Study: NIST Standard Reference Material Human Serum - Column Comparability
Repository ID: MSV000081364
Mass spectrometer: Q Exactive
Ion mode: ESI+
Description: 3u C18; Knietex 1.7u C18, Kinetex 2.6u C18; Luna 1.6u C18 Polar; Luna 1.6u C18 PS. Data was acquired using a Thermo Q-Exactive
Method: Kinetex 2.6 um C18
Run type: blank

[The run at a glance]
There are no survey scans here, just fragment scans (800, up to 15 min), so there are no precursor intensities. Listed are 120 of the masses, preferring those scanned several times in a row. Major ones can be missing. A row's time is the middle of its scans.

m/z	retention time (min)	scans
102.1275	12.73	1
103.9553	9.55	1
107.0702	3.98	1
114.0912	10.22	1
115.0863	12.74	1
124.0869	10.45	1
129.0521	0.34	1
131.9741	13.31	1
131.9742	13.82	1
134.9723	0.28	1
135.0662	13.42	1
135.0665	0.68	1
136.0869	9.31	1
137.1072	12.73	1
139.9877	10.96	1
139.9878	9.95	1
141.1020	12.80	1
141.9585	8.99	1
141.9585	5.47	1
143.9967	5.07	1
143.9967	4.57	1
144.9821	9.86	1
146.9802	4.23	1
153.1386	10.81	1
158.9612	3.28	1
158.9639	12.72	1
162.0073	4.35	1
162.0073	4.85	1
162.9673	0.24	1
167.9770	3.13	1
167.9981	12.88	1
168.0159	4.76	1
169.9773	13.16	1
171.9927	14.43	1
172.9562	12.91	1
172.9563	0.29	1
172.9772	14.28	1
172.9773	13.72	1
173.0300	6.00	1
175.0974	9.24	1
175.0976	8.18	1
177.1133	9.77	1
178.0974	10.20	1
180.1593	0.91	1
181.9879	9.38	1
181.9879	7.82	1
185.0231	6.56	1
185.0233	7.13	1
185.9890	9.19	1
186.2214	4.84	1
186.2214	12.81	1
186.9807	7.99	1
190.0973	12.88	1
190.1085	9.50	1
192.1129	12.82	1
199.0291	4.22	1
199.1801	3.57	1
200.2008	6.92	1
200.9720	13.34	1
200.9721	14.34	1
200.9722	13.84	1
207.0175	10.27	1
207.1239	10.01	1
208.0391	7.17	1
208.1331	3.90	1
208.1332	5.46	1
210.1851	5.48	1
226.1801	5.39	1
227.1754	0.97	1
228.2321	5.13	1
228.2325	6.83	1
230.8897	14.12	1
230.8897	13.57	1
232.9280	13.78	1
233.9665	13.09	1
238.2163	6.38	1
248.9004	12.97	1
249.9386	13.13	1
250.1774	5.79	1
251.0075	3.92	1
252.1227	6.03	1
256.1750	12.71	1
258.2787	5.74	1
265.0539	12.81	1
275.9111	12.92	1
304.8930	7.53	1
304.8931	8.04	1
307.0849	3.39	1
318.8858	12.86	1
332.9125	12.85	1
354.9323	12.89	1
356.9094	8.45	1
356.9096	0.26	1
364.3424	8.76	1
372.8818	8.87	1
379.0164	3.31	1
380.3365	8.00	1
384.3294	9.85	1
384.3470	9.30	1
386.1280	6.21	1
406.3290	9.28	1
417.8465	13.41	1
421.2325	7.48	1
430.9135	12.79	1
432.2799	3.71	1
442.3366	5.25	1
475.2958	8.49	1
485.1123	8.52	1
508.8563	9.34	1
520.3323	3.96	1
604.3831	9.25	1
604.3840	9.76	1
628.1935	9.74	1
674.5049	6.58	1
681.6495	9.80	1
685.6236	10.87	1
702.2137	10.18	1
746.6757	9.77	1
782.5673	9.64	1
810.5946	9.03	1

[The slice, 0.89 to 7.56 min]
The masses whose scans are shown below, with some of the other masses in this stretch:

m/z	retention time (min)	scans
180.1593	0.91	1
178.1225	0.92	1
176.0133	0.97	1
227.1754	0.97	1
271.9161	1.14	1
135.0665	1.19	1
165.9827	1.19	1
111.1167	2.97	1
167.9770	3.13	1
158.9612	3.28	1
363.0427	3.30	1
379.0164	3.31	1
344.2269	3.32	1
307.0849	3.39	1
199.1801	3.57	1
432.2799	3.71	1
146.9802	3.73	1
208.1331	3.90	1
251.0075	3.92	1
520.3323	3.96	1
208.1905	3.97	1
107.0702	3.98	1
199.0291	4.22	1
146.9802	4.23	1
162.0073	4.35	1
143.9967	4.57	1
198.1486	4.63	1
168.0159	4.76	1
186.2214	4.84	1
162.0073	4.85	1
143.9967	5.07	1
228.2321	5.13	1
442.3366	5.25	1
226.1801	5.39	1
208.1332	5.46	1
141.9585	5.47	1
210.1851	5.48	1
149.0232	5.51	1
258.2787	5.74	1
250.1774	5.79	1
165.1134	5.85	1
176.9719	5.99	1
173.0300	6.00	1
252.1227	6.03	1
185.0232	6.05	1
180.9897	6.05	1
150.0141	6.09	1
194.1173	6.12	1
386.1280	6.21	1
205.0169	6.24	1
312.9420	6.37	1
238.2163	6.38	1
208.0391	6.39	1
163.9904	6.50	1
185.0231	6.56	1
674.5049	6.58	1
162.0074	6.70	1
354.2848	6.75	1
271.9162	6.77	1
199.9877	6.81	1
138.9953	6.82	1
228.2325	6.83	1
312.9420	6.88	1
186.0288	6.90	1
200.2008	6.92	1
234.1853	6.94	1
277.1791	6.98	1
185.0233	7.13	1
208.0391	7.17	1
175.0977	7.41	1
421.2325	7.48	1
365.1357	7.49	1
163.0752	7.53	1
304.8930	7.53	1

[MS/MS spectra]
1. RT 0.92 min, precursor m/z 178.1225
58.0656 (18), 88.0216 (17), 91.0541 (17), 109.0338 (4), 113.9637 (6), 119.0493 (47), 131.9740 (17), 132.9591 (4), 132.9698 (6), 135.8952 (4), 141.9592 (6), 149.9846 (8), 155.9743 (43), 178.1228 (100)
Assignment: The ion is C11H16NO+.

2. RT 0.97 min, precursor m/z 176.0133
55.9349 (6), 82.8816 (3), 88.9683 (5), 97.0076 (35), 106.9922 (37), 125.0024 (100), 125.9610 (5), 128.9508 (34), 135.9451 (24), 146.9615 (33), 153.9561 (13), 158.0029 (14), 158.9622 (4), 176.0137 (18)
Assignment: Reads as inorganic or metal-containing ion. This scan alone may not settle the call.

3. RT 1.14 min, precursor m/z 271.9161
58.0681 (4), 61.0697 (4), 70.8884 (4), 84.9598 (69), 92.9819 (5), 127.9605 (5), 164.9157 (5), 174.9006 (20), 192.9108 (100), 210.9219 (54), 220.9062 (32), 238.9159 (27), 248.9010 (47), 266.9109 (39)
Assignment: Reads as inorganic or metal-containing ion.

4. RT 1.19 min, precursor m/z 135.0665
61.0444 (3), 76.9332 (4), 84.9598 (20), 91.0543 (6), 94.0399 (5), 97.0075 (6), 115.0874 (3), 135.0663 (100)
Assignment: Ion formula probably C6H7N4+.

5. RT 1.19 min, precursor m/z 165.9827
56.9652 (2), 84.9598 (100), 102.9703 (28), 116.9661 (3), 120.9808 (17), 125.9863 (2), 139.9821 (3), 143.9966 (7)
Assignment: Reads as inorganic or metal-containing ion.

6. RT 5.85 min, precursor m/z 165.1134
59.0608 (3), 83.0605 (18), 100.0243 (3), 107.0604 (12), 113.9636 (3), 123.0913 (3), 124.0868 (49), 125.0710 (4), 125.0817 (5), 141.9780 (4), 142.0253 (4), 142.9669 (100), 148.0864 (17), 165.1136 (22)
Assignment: The ion is C8H13N4+.

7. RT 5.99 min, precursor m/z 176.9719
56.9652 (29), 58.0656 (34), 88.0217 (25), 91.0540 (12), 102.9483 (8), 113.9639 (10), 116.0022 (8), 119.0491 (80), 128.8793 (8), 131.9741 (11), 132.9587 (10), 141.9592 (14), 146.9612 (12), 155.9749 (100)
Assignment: Neutral losses: CH2O to 146.9612.

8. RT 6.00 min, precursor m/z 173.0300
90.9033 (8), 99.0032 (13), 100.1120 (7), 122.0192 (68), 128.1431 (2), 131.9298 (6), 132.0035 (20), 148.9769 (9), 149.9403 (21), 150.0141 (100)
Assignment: Reads as inorganic or metal-containing ion. This scan alone may not settle the call.

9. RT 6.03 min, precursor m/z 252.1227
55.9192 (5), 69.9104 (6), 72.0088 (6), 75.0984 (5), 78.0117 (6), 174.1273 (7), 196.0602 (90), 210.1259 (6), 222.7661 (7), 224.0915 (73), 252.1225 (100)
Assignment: Tentatively CCOC(=O)c1cc(C(=O)OCC)c(C)nc1C (C13H17NO4, [M+H]+).
Ranked candidates for C13H17NO4 [M+H]+: 0.67 CCOC(=O)c1cc(C(=O)OCC)c(C)nc1C; 0.33 not listed
Peaks: 72.0088 C2H2NO2+; 174.1273 C12H16N+; 196.0602 C9H10NO4+; 224.0915 C11H14NO4+; 252.1225 precursor

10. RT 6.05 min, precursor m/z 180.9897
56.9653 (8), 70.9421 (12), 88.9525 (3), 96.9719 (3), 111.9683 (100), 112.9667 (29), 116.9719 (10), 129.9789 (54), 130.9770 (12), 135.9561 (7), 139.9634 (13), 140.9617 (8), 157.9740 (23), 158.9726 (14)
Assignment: Reads as inorganic or metal-containing ion.

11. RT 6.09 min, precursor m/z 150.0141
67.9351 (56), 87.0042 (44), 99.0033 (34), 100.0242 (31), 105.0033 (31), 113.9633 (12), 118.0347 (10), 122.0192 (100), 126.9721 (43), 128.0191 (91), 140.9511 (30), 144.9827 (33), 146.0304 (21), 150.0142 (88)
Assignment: Neutral losses: CO to 122.0192.

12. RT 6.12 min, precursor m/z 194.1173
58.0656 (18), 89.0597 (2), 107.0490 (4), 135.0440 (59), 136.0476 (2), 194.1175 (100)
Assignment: C11H16NO2+; most likely C11H16NO2 as [M]+. No structure assigned.
Ranked candidates for C11H16NO2 [M]+: 0.56 (4-carboxyphenyl)methyl-trimethylazanium, C[N+](C)(C)Cc1ccc(C(=O)O)cc1; 0.06 (3-carboxyphenyl)methyl-trimethylazanium, C[N+](C)(C)Cc1cccc(C(=O)O)c1; 0.38 not listed
Peaks: 58.0656 C3H8N+; 107.0490 C7H7O+; 135.0440 C8H7O2+; 194.1175 precursor

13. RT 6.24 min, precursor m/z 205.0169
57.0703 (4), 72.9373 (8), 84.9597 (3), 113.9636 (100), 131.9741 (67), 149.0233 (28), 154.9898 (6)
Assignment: Reads as inorganic or metal-containing ion.

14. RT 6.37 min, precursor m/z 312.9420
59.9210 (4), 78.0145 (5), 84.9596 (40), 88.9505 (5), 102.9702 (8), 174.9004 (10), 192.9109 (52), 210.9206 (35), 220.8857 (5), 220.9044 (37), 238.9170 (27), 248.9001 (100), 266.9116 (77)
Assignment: Reads as inorganic or metal-containing ion.

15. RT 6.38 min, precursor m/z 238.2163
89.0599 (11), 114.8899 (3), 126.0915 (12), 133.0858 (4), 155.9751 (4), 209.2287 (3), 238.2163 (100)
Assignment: Ion formula probably C15H28NO+.

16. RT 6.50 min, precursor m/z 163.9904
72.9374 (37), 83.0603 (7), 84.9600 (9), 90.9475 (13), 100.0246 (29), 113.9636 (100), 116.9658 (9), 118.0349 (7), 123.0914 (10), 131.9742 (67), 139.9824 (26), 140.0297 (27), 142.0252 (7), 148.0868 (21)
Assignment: Reads as inorganic or metal-containing ion.

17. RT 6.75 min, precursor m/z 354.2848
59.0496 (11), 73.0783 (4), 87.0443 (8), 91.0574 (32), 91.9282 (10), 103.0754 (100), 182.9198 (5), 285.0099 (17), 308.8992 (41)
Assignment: C17H40NO6+; most likely C17H36O6 as [M+NH4]+. No structure assigned.
Ranked candidates for C17H36O6 [M+NH4]+: 0.21 CCCCOCCOCCOCOCCOCCOCCCC; 0.07 CCCCCCOCCOCCOCCOCCOCCOC; 0.72 not listed
Peaks: 59.0496 C3H7O+; 87.0443 C4H7O2+; 103.0754 C5H11O2+

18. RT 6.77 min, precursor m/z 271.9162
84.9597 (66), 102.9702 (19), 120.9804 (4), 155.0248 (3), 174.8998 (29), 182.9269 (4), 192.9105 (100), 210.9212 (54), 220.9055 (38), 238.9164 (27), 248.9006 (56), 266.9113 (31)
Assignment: Reads as inorganic or metal-containing ion.

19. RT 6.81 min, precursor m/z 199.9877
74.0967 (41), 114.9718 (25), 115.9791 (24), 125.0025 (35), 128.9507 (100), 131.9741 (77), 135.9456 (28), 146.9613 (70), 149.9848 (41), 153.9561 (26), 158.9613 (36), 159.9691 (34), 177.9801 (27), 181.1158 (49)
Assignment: Reads as inorganic or metal-containing ion.

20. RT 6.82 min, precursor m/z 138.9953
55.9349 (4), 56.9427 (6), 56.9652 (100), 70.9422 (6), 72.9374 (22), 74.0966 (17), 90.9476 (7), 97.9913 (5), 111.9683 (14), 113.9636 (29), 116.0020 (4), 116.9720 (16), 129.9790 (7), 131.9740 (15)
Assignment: Reads as inorganic or metal-containing ion.

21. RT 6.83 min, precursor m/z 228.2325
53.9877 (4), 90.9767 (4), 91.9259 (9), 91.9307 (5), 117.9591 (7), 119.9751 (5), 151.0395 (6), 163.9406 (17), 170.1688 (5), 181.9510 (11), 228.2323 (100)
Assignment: Reads as inorganic or metal-containing ion. This scan alone may not settle the call.

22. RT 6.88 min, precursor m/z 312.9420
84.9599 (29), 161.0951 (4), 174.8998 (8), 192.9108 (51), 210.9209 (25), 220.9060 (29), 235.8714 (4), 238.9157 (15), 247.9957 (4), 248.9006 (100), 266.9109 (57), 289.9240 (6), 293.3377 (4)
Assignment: Reads as inorganic or metal-containing ion.

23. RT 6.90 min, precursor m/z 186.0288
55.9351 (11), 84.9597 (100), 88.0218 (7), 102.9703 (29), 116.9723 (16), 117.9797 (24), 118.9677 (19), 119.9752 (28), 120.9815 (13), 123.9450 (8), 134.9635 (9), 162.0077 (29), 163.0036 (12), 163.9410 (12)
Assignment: Reads as inorganic or metal-containing ion.

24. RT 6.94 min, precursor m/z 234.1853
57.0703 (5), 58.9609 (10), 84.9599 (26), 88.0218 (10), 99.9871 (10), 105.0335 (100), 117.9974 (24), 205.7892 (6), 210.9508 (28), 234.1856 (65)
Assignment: Ion formula probably C15H24NO+.
Peaks: 57.0703 C4H9+; 105.0335 C7H5O+; 234.1856 precursor

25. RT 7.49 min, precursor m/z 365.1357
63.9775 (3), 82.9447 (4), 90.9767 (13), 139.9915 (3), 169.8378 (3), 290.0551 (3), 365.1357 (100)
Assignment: The ion is C20H22NaO5+. This ion alone may not settle the call.

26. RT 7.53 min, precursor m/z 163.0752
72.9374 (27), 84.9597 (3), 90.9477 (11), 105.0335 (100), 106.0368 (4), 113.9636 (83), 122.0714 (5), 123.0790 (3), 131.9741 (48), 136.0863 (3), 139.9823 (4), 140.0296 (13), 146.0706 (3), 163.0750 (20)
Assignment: The ion is C10H11O2+.

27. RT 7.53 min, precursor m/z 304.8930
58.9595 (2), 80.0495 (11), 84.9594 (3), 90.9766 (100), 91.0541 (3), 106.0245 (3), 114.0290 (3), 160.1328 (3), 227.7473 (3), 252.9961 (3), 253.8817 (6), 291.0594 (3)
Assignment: Reads as inorganic or metal-containing ion.

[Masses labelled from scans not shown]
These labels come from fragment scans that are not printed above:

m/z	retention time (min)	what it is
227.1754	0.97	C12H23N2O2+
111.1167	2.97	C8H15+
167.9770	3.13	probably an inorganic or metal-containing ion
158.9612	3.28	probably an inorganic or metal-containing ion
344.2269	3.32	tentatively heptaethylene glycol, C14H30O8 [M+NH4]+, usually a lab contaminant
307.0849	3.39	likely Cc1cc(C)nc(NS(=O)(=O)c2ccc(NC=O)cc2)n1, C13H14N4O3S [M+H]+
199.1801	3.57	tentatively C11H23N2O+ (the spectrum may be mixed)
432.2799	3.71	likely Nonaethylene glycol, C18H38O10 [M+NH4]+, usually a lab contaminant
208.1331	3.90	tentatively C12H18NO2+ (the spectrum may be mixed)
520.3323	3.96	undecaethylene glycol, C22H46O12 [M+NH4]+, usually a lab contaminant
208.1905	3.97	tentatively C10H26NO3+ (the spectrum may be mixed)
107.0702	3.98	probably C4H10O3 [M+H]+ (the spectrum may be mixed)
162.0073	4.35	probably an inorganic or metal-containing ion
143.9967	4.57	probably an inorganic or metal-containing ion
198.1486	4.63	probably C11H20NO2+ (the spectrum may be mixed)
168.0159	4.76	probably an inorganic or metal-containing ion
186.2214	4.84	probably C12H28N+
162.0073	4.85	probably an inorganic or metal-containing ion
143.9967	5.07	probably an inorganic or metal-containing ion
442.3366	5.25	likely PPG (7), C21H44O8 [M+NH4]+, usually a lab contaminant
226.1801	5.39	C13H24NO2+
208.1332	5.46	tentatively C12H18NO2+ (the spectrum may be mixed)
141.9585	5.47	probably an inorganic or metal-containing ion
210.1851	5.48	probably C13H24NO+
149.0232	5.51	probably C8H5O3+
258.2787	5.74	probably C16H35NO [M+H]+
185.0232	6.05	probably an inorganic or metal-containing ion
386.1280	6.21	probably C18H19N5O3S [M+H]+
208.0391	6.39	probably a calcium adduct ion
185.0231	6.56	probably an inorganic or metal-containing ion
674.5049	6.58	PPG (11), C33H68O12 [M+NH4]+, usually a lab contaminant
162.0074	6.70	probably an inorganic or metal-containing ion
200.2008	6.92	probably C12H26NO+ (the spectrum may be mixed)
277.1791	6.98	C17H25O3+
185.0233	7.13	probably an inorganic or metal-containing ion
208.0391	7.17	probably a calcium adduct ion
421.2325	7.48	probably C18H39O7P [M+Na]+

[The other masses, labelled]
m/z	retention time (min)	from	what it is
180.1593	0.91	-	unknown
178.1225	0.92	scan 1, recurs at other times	probably C11H16NO+ (perhaps background, or a peak's tail)
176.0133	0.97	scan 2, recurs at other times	probably an inorganic or metal-containing ion (perhaps background, or a peak's tail)
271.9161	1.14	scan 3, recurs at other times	probably an inorganic or metal-containing ion (perhaps background, or a peak's tail)
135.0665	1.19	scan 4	tentatively C6H7N4+
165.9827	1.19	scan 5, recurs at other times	probably an inorganic or metal-containing ion (perhaps background, or a peak's tail)
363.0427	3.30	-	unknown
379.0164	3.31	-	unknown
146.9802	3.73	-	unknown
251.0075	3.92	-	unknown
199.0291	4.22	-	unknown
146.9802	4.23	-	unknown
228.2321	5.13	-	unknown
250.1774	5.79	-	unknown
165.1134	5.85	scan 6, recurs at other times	probably C8H13N4+ (perhaps background, or a peak's tail)
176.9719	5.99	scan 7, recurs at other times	unknown (perhaps background, or a peak's tail)
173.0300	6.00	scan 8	probably an inorganic or metal-containing ion
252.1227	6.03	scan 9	tentatively CCOC(=O)c1cc(C(=O)OCC)c(C)nc1C, C13H17NO4 [M+H]+
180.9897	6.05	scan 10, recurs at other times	probably an inorganic or metal-containing ion (perhaps background, or a peak's tail)
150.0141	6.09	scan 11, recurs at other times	unknown (perhaps background, or a peak's tail)
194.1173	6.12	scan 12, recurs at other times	probably C11H16NO2 [M]+ (perhaps background, or a peak's tail)
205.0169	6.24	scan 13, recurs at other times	probably an inorganic or metal-containing ion (perhaps background, or a peak's tail)
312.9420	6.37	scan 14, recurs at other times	probably an inorganic or metal-containing ion (perhaps background, or a peak's tail)
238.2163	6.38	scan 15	tentatively C15H28NO+
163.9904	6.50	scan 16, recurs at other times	probably an inorganic or metal-containing ion (perhaps background, or a peak's tail)
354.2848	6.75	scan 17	probably C17H36O6 [M+NH4]+
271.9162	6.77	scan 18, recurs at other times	probably an inorganic or metal-containing ion (perhaps background, or a peak's tail)
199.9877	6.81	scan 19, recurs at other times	probably an inorganic or metal-containing ion (perhaps background, or a peak's tail)
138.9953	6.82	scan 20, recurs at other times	probably an inorganic or metal-containing ion (perhaps background, or a peak's tail)
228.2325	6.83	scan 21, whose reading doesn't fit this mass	unknown
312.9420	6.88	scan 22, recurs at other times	probably an inorganic or metal-containing ion (perhaps background, or a peak's tail)
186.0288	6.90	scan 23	probably an inorganic or metal-containing ion
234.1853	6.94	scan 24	tentatively C15H24NO+
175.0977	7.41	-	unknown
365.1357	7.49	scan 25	probably C20H22NaO5+
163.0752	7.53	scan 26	probably C10H11O2+
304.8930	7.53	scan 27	probably an inorganic or metal-containing ion